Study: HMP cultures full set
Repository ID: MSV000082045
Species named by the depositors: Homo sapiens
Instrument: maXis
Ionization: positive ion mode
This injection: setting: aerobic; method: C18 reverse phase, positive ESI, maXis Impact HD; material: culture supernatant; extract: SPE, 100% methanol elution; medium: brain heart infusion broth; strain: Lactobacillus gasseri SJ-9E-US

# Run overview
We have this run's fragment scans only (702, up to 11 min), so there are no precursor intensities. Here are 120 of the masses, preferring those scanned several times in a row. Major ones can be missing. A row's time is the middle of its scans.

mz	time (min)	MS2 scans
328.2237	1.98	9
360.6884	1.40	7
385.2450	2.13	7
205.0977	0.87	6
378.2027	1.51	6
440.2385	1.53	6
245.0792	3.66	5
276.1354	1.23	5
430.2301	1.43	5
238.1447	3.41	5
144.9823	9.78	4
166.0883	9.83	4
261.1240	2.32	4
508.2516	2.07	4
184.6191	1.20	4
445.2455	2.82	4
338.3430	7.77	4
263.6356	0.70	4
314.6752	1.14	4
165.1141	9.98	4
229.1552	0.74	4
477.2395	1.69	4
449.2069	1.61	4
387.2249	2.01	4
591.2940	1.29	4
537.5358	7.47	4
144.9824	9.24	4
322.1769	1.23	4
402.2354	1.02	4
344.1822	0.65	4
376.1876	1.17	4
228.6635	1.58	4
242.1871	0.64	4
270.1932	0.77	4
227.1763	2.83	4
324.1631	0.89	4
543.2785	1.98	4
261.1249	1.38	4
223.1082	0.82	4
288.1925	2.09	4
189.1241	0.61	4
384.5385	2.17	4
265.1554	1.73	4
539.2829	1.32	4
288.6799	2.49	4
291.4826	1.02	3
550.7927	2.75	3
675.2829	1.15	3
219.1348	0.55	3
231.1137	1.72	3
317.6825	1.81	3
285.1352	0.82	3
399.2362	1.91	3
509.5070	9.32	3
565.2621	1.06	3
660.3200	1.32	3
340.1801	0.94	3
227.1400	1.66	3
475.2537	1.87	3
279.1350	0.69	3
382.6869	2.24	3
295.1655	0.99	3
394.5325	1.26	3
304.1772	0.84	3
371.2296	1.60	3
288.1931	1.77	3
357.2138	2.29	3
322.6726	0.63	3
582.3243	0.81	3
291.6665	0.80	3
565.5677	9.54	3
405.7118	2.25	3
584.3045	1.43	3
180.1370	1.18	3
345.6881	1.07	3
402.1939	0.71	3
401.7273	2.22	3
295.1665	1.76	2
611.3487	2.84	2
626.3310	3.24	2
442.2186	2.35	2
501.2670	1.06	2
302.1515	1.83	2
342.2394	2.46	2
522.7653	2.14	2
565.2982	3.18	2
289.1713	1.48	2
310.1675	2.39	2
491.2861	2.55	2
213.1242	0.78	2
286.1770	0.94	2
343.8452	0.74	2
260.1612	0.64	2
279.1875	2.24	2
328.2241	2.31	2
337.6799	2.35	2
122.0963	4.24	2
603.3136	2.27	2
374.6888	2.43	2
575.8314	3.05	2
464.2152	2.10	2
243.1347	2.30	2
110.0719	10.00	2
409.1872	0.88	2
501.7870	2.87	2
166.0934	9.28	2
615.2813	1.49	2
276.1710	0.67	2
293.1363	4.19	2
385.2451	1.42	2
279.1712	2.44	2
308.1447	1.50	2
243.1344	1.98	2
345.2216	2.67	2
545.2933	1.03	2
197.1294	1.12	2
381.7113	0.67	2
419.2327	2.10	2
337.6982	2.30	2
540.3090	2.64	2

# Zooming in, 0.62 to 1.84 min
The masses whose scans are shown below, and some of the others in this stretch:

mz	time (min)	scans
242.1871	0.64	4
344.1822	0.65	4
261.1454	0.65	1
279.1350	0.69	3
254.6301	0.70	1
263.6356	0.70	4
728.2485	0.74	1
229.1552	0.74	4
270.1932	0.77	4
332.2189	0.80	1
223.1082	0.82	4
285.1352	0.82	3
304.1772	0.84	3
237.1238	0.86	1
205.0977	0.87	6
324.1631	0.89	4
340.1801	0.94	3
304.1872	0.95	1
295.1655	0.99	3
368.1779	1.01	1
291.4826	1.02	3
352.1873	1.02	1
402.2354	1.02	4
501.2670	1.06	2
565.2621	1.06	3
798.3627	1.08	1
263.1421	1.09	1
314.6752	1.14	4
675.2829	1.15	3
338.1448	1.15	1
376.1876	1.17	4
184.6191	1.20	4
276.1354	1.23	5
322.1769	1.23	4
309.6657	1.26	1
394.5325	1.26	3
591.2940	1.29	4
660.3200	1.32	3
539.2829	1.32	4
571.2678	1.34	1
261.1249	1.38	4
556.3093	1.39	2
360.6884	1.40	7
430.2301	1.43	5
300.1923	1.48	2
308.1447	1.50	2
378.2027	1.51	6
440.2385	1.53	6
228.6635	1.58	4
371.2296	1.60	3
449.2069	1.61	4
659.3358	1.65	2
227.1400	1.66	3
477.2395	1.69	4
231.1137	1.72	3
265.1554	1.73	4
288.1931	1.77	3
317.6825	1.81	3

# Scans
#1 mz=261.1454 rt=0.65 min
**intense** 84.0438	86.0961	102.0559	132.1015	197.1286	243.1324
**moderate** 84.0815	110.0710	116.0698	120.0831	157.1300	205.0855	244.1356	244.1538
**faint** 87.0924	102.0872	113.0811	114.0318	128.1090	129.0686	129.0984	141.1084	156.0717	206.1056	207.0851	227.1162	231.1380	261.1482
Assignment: [M+H]+ of C11H20N2O5; a weak lead is Glu-Leu, CC(C)CC(NC(=O)C(N)CCC(=O)O)C(=O)O or something close to it. Confidence 0.52. Likely class: Carboxylic acids and derivatives.
Assigned peaks: 84.0438: C4H6NO+ | 84.0815: C5H10N+ | 86.0961: C5H12N+ | 87.0924: C4H11N2+ | 102.0559: C4H8NO2+ | 116.0698: C5H10NO2+ | 132.1015: C6H14NO2+ | 197.1286: C10H17N2O2+ loss of CH2O2 + H2O | 243.1324: C11H19N2O4+ loss of H2O

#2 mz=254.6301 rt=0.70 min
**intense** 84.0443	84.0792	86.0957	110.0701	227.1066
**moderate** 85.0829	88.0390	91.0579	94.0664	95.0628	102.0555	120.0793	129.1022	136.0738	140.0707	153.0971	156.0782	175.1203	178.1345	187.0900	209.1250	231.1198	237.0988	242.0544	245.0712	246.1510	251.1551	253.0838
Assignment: Unassigned.

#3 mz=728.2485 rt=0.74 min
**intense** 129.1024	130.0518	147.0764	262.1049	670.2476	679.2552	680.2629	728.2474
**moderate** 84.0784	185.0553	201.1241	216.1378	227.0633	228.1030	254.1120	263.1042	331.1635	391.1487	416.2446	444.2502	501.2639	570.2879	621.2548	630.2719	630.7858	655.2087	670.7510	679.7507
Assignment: Mass differences fit H3PO4 to 630.2719.

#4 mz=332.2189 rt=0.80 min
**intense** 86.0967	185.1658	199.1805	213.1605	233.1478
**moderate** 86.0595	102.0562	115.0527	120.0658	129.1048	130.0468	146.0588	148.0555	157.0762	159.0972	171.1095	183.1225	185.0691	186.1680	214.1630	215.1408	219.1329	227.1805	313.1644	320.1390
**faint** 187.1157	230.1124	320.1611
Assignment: Best ion formula, uncertain: C15H30N3O5+. Confidence 0.57.
Ranked candidates for C15H29N3O5 [M+H]+: 0.05 Ile-Leu-Ser, CCC(C)C(N)C(=O)NC(CC(C)C)C(=O)NC(CO)C(=O)O | 0.04 Leu-Val-Thr, CC(C)CC(N)C(=O)NC(C(=O)NC(C(=O)O)C(C)O)C(C)C | 0.03 Leu-Leu-Ser, CC(C)CC(N)C(=O)NC(CC(C)C)C(=O)NC(CO)C(=O)O | 0.88 not listed
Assigned peaks: 86.0595: C4H8NO+ | 86.0967: C5H12N+ | 102.0562: C4H8NO2+ | 157.0762: C10H9N2+ | 185.0691: C8H11NO4+• | 185.1658: C10H21N2O+ | 199.1805: C11H23N2O+ | 213.1605: C11H21N2O2+ | 215.1408: C10H19N2O3+ | 219.1329: C9H19N2O4+ | 230.1124: C9H16N3O4+

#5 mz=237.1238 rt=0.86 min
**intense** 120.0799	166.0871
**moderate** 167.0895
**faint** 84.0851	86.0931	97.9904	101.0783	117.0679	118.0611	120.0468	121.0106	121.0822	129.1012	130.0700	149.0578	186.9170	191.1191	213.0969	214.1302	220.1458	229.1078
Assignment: Ion C12H17N2O3+, likely [M+H]+ of C12H16N2O3; structure open. A better scan would help confirm this. Confidence 0.93.
Ranked candidates for C12H16N2O3 [M+H]+: 0.23 Ala-phe, CC(N)C(=O)NC(Cc1ccccc1)C(=O)O | 0.05 beta-Ala-Phe, NCCC(=O)NC(Cc1ccccc1)C(=O)O | 0.72 not listed
Assigned peaks: 166.0871: C9H12NO2+ loss of C3H5NO | 191.1191: C11H15N2O+ loss of CH2O2

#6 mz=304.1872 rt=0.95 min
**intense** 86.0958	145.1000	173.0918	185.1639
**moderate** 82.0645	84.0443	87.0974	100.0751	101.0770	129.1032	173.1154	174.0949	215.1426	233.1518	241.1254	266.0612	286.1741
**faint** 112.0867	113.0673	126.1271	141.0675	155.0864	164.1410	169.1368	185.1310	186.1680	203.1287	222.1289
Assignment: Best ion formula, uncertain: C13H26N3O5+. This ion alone may not settle the call. Confidence 0.85.
Assigned peaks: 82.0645: C5H8N+ | 84.0443: C4H6NO+ | 86.0958: C5H12N+ | 100.0751: C5H10NO+ | 112.0867: C5H10N3+ | 126.1271: C8H16N+ | 129.1032: C6H13N2O+ | 155.0864: C12H11+ | 173.0918: C7H13N2O3+ | 185.1639: C10H21N2O+ | 203.1287: C10H19O4+ | 215.1426: C13H17N3+• | 233.1518: C13H19N3O+•

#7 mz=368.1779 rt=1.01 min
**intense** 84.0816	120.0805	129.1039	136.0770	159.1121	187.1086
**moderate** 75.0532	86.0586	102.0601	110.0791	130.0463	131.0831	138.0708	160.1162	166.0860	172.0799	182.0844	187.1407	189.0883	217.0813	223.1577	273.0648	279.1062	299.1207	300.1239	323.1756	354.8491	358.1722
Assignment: Ion C15H27N3NaO6+, likely [M+Na]+ of C15H27N3O6; structure open. This ion alone may not settle the call. Confidence 0.72.
Assigned peaks: 84.0816: C5H10N+ | 136.0770: C8H10NO+ | 159.1121: C7H15N2O2+ | 166.0860: C9H12NO2+ | 182.0844: C12H10N2+• | 223.1577: C13H21NO2+• | 279.1062: C12H18NNaO5+• | 299.1207: C11H20N2NaO6+ loss of C4H7N

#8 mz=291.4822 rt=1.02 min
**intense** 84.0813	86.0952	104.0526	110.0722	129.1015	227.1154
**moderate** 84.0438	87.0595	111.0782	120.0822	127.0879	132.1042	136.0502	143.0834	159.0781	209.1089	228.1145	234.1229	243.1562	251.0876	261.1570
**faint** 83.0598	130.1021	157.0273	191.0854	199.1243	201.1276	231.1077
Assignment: By mass alone: 84.0813 C5H10N+.

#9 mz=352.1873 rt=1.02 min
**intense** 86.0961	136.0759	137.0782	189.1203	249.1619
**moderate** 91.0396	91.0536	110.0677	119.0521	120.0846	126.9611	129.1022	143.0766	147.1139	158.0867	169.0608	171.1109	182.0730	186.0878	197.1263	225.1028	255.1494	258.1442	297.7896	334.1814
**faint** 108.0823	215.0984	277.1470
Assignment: Ion C17H26N3O5+, likely [M+H]+ of C17H25N3O5; structure open. Confidence 0.84.
Ranked candidates for C17H25N3O5 [M+H]+: 0.31 Tyr-Leu-Gly, CC(C)CC(NC(=O)C(N)Cc1ccc(O)cc1)C(=O)NCC(=O)O | 0.14 Tyr-Ile-Gly, CCC(C)C(NC(=O)C(N)Cc1ccc(O)cc1)C(=O)NCC(=O)O | 0.09 Leu-Tyr-Gly, CC(C)CC(N)C(=O)NC(Cc1ccc(O)cc1)C(=O)NCC(=O)O | 0.04 Tyr-Gly-Leu, CC(C)CC(NC(=O)CNC(=O)C(N)Cc1ccc(O)cc1)C(=O)O | 0.03 Tyr-Gly-Ile, CCC(C)C(NC(=O)CNC(=O)C(N)Cc1ccc(O)cc1)C(=O)O | 0.39 not listed
Assigned peaks: 86.0961: C5H12N+ | 91.0396: C3H7O3+ | 91.0536: C7H7+ | 129.1022: C6H13N2O+ | 136.0759: C8H10NO+ | 147.1139: C6H15N2O2+ | 169.0608: C7H9N2O3+ | 182.0730: C13H10O+• | 186.0878: C7H12N3O3+ | 225.1028: C14H13N2O+ | 249.1619: C14H21N2O2+ | 255.1494: C16H19N2O+ | 258.1442: C11H20N3O4+ loss of C6H6O

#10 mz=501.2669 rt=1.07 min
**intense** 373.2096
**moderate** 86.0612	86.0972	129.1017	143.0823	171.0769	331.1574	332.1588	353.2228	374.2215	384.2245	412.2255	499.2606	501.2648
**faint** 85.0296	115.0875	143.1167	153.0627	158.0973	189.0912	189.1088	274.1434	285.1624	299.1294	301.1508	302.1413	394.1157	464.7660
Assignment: Ion C21H37N6O8+, likely [M+H]+ of C21H36N6O8; structure open. A better scan would help confirm this. Confidence 0.75.
Assigned peaks: 85.0296: C4H5O2+ | 86.0612: C4H8NO+ | 86.0972: C5H12N+ | 115.0875: C5H11N2O+ | 129.1017: C6H13N2O+ | 143.0823: C6H11N2O2+ | 158.0973: C11H12N+ | 171.0769: C7H11N2O3+ | 189.0912: C12H13O2+ | 274.1434: C16H20NO3+ | 301.1508: C12H21N4O5+ | 331.1574: C8H23N6O8+ | 373.2096: C16H29N4O6+ | 374.2215: C19H28N5O3+ | 384.2245: C17H30N5O5+

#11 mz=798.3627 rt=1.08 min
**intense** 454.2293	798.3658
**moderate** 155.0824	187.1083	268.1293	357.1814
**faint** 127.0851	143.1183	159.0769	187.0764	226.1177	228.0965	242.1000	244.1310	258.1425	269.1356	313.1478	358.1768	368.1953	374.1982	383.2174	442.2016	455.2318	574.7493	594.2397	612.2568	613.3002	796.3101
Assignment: Ion C33H52N9O14+, likely [M+H]+ of C33H51N9O14; structure open. A better scan would help confirm this. Confidence 0.72.
Assigned peaks: 143.1183: C7H15N2O+ | 155.0824: C7H11N2O2+ | 159.0769: C6H11N2O3+ | 187.0764: C12H11O2+ | 187.1083: C8H15N2O3+ | 798.3658: precursor

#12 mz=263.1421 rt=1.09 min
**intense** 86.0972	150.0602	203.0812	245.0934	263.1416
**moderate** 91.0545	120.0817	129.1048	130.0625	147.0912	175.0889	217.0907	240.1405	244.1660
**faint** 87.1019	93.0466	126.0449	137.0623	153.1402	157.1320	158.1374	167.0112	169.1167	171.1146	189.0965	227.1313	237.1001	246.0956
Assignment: Composition C11H23N2O3S+; not identified further. A better scan would help confirm this.

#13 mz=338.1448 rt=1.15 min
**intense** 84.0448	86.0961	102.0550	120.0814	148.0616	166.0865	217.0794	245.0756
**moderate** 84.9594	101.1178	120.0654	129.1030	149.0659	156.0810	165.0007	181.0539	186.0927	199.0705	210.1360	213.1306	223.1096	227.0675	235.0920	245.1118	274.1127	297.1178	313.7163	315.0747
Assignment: By mass alone: 156.0810 C11H10N+, 129.1030 C6H13N2O+, 102.0550 C4H8NO2+, 86.0961 C5H12N+, 84.0448 C4H6NO+. Formula candidates: C14H20N5O5+, score 0.09.

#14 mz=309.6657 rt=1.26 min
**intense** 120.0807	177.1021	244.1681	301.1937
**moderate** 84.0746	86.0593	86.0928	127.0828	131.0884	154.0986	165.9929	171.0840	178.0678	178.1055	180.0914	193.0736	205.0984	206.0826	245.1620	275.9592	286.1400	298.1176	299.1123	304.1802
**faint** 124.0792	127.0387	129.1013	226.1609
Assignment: By mass alone: 86.0593 C4H8NO+.

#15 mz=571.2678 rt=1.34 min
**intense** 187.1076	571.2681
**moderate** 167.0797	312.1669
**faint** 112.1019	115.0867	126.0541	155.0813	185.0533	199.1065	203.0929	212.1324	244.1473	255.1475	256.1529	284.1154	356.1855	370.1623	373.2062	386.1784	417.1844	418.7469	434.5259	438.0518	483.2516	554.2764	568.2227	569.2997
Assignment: Best ion formula, uncertain: C24H39N6O10+. A better scan would help confirm this. Confidence 0.72.
Assigned peaks: 115.0867: C5H11N2O+ | 126.0541: C6H8NO2+ | 155.0813: C7H11N2O2+ | 187.1076: C8H15N2O3+ | 212.1324: C14H16N2+• | 244.1473: C16H20O2+• | 356.1855: C21H26NO4+ | 370.1623: C16H24N3O7+ | 386.1784: C13H28N3O10+ | 417.1844: C18H29N2O9+ | 571.2681: precursor

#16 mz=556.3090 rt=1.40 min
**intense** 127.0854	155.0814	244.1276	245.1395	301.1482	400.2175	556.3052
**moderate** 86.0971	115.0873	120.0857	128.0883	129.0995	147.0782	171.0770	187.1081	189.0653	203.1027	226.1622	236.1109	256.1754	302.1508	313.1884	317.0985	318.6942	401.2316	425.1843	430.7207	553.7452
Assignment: Ion C24H42N7O8+, likely [M+H]+ of C24H41N7O8; structure open. A better scan would help confirm this. Confidence 0.91.
Assigned peaks: 86.0971: C5H12N+ | 115.0873: C5H11N2O+ | 147.0782: C8H9N3+• | 155.0814: C7H11N2O2+ | 171.0770: C7H11N2O3+ | 187.1081: C8H15N2O3+ | 189.0653: C10H9N2O2+ | 256.1754: C11H22N5O2+ | 301.1482: C7H21N6O7+ | 317.0985: C12H17N2O8+ | 556.3052: precursor

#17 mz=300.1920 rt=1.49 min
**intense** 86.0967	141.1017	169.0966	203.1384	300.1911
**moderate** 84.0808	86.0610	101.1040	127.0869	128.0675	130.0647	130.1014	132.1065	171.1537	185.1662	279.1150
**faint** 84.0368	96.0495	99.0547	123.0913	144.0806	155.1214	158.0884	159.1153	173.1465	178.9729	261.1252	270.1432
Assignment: Best ion formula, uncertain: C14H26N3O4+. Confidence 0.57.
Ranked candidates for C14H25N3O4 [M+H]+: 0.28 Pro-Ala-Ile, CCC(C)C(NC(=O)C(C)NC(=O)C1CCCN1)C(=O)O | 0.72 not listed
Assigned peaks: 84.0808: C5H10N+ | 86.0610: C4H8NO+ | 86.0967: C5H12N+ | 99.0547: C4H7N2O+ | 123.0913: C7H11N2+ | 127.0869: C6H11N2O+ | 130.0647: C9H8N+ | 141.1017: C7H13N2O+ | 144.0806: C10H10N+ | 169.0966: C8H13N2O2+ | 185.1662: C10H21N2O+ | 203.1384: C9H19N2O3+ loss of C5H7NO | 270.1432: C12H20N3O4+ loss of C2H6 | 300.1911: precursor

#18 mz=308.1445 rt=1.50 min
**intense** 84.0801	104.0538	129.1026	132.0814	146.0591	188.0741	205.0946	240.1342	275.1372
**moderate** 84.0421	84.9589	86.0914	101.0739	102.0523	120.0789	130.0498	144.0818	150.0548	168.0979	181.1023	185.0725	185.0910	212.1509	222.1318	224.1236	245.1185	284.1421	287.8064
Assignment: By mass alone: 144.0818 C10H10N+, 132.0814 C9H10N+, 130.0498 C5H8NO3+, 84.0801 C5H10N+.

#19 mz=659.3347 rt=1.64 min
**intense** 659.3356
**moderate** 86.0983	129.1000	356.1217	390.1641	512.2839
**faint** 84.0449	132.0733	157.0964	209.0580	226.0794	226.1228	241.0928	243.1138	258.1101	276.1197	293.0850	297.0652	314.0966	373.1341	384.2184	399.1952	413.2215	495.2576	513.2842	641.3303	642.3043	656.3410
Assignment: Ion C27H47N8O11+, likely [M+H]+ of C27H46N8O11; structure open. A better scan would help confirm this. Confidence 0.86.
Assigned peaks: 84.0449: C4H6NO+ | 226.1228: C15H16NO+ | 243.1138: C14H15N2O2+ | 641.3303: C27H45N8O10+ loss of H2O

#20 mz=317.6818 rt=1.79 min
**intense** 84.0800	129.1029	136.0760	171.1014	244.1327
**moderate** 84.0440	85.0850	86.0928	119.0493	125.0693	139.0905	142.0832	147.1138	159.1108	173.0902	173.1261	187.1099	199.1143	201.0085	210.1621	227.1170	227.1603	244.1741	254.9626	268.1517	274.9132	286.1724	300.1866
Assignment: By mass alone: 84.0800 C5H10N+, 84.0440 C4H6NO+.

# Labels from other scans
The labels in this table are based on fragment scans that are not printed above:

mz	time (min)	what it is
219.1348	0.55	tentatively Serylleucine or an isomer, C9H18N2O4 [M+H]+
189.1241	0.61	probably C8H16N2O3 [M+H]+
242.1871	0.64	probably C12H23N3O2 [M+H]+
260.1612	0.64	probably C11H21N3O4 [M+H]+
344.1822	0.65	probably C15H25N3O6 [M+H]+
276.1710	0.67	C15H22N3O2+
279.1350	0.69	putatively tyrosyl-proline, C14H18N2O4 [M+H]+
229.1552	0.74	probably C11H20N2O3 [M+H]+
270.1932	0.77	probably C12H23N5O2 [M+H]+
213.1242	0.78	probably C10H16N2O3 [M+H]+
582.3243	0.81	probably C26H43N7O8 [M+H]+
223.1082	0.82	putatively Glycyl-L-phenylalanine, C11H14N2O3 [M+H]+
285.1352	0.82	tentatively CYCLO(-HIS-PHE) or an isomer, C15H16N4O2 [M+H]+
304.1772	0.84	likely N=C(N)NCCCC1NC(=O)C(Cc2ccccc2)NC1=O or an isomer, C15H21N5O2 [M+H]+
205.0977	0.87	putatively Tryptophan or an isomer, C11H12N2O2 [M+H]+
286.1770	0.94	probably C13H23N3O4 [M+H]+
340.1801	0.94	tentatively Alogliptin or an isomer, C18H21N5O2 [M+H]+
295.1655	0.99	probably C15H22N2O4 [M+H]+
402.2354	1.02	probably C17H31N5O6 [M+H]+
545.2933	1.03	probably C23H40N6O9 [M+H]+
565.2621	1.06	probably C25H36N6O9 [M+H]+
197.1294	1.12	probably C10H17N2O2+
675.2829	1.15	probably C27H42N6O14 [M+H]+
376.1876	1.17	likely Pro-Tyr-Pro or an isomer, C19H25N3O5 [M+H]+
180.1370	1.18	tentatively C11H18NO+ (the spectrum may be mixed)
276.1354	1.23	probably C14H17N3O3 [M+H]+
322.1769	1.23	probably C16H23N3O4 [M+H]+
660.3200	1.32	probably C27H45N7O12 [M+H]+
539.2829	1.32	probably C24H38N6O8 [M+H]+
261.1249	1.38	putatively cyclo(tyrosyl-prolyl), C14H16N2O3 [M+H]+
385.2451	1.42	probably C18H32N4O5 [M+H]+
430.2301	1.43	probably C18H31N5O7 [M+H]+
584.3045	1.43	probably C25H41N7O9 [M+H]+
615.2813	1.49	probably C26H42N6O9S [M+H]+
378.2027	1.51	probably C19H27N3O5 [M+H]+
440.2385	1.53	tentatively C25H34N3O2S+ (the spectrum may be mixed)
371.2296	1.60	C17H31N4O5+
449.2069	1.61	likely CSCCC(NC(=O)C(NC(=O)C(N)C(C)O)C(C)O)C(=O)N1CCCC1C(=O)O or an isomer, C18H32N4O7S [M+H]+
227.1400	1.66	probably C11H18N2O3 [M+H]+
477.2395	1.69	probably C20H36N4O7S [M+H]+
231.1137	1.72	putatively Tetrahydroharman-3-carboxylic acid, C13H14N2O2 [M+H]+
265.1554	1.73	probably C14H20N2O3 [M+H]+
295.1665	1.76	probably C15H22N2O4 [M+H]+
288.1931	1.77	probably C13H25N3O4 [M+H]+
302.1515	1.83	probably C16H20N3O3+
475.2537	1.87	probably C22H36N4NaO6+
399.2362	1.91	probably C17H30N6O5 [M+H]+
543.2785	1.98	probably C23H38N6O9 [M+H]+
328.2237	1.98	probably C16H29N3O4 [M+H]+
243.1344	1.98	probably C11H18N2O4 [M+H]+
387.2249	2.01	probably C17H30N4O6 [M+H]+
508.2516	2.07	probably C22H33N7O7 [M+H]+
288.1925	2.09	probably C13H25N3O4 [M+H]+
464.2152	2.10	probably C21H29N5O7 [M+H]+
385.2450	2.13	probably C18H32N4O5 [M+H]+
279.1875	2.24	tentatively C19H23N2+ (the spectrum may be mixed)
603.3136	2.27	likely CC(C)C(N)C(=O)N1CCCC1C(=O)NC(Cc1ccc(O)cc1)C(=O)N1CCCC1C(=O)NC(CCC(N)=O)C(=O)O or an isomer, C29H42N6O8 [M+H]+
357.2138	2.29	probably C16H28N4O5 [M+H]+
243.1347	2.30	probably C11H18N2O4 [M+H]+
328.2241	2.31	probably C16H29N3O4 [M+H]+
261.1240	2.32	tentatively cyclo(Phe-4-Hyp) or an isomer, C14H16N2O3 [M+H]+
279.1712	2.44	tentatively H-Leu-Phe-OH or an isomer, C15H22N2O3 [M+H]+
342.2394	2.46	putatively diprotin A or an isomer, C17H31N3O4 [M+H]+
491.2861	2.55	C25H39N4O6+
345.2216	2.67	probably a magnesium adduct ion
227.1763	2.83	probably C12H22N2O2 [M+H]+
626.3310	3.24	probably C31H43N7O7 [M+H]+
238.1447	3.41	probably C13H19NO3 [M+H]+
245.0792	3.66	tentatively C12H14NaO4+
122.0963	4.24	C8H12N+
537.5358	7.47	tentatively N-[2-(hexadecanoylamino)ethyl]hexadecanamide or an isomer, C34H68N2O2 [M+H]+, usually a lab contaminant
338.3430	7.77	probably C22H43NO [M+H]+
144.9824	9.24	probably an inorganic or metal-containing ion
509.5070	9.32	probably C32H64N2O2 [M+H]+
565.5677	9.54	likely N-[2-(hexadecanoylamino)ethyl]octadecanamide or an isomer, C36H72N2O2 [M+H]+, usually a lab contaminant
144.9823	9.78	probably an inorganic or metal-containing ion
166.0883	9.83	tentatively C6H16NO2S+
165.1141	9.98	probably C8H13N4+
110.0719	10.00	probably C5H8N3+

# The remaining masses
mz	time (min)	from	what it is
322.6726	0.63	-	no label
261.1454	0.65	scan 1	tentatively Glu-Leu or an isomer, C11H20N2O5 [M+H]+
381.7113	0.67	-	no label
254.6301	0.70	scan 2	no label
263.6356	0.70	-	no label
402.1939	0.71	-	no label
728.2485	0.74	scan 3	no label
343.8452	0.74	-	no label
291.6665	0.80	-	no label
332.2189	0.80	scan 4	tentatively C15H30N3O5+
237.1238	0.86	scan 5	probably C12H16N2O3 [M+H]+
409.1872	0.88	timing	probably [2M+H]+ of the molecule that gives 205.0977 (putatively Tryptophan or an isomer)
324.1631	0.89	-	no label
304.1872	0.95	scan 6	tentatively C13H26N3O5+
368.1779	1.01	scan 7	probably C15H27N3O6 [M+Na]+
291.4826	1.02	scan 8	no label
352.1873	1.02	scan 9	probably C17H25N3O5 [M+H]+
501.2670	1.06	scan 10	probably C21H36N6O8 [M+H]+
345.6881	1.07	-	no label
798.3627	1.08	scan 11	probably C33H51N9O14 [M+H]+
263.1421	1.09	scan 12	probably C11H23N2O3S+
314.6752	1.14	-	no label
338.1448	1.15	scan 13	no label
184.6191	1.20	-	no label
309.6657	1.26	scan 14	no label
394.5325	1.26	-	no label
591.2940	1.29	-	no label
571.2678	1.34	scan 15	tentatively C24H39N6O10+
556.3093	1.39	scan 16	probably C24H41N7O8 [M+H]+
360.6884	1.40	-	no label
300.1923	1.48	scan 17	tentatively C14H26N3O4+
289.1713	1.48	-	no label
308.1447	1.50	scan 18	no label
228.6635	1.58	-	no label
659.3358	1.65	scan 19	probably C27H46N8O11 [M+H]+
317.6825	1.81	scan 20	no label
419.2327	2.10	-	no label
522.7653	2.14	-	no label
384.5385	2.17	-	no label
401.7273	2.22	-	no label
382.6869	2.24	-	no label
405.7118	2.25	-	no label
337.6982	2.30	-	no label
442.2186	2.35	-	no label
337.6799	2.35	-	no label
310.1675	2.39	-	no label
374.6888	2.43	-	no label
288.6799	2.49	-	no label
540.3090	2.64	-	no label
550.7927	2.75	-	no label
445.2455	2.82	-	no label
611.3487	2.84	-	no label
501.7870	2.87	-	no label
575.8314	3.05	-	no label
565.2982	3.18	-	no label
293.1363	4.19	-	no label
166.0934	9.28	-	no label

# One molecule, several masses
- At 0.87 min, 2 masses probably come from one molecule, putatively Tryptophan or an isomer (C11H12N2O2): 205.0977 [M+H]+ and 409.1872 [2M+H]+.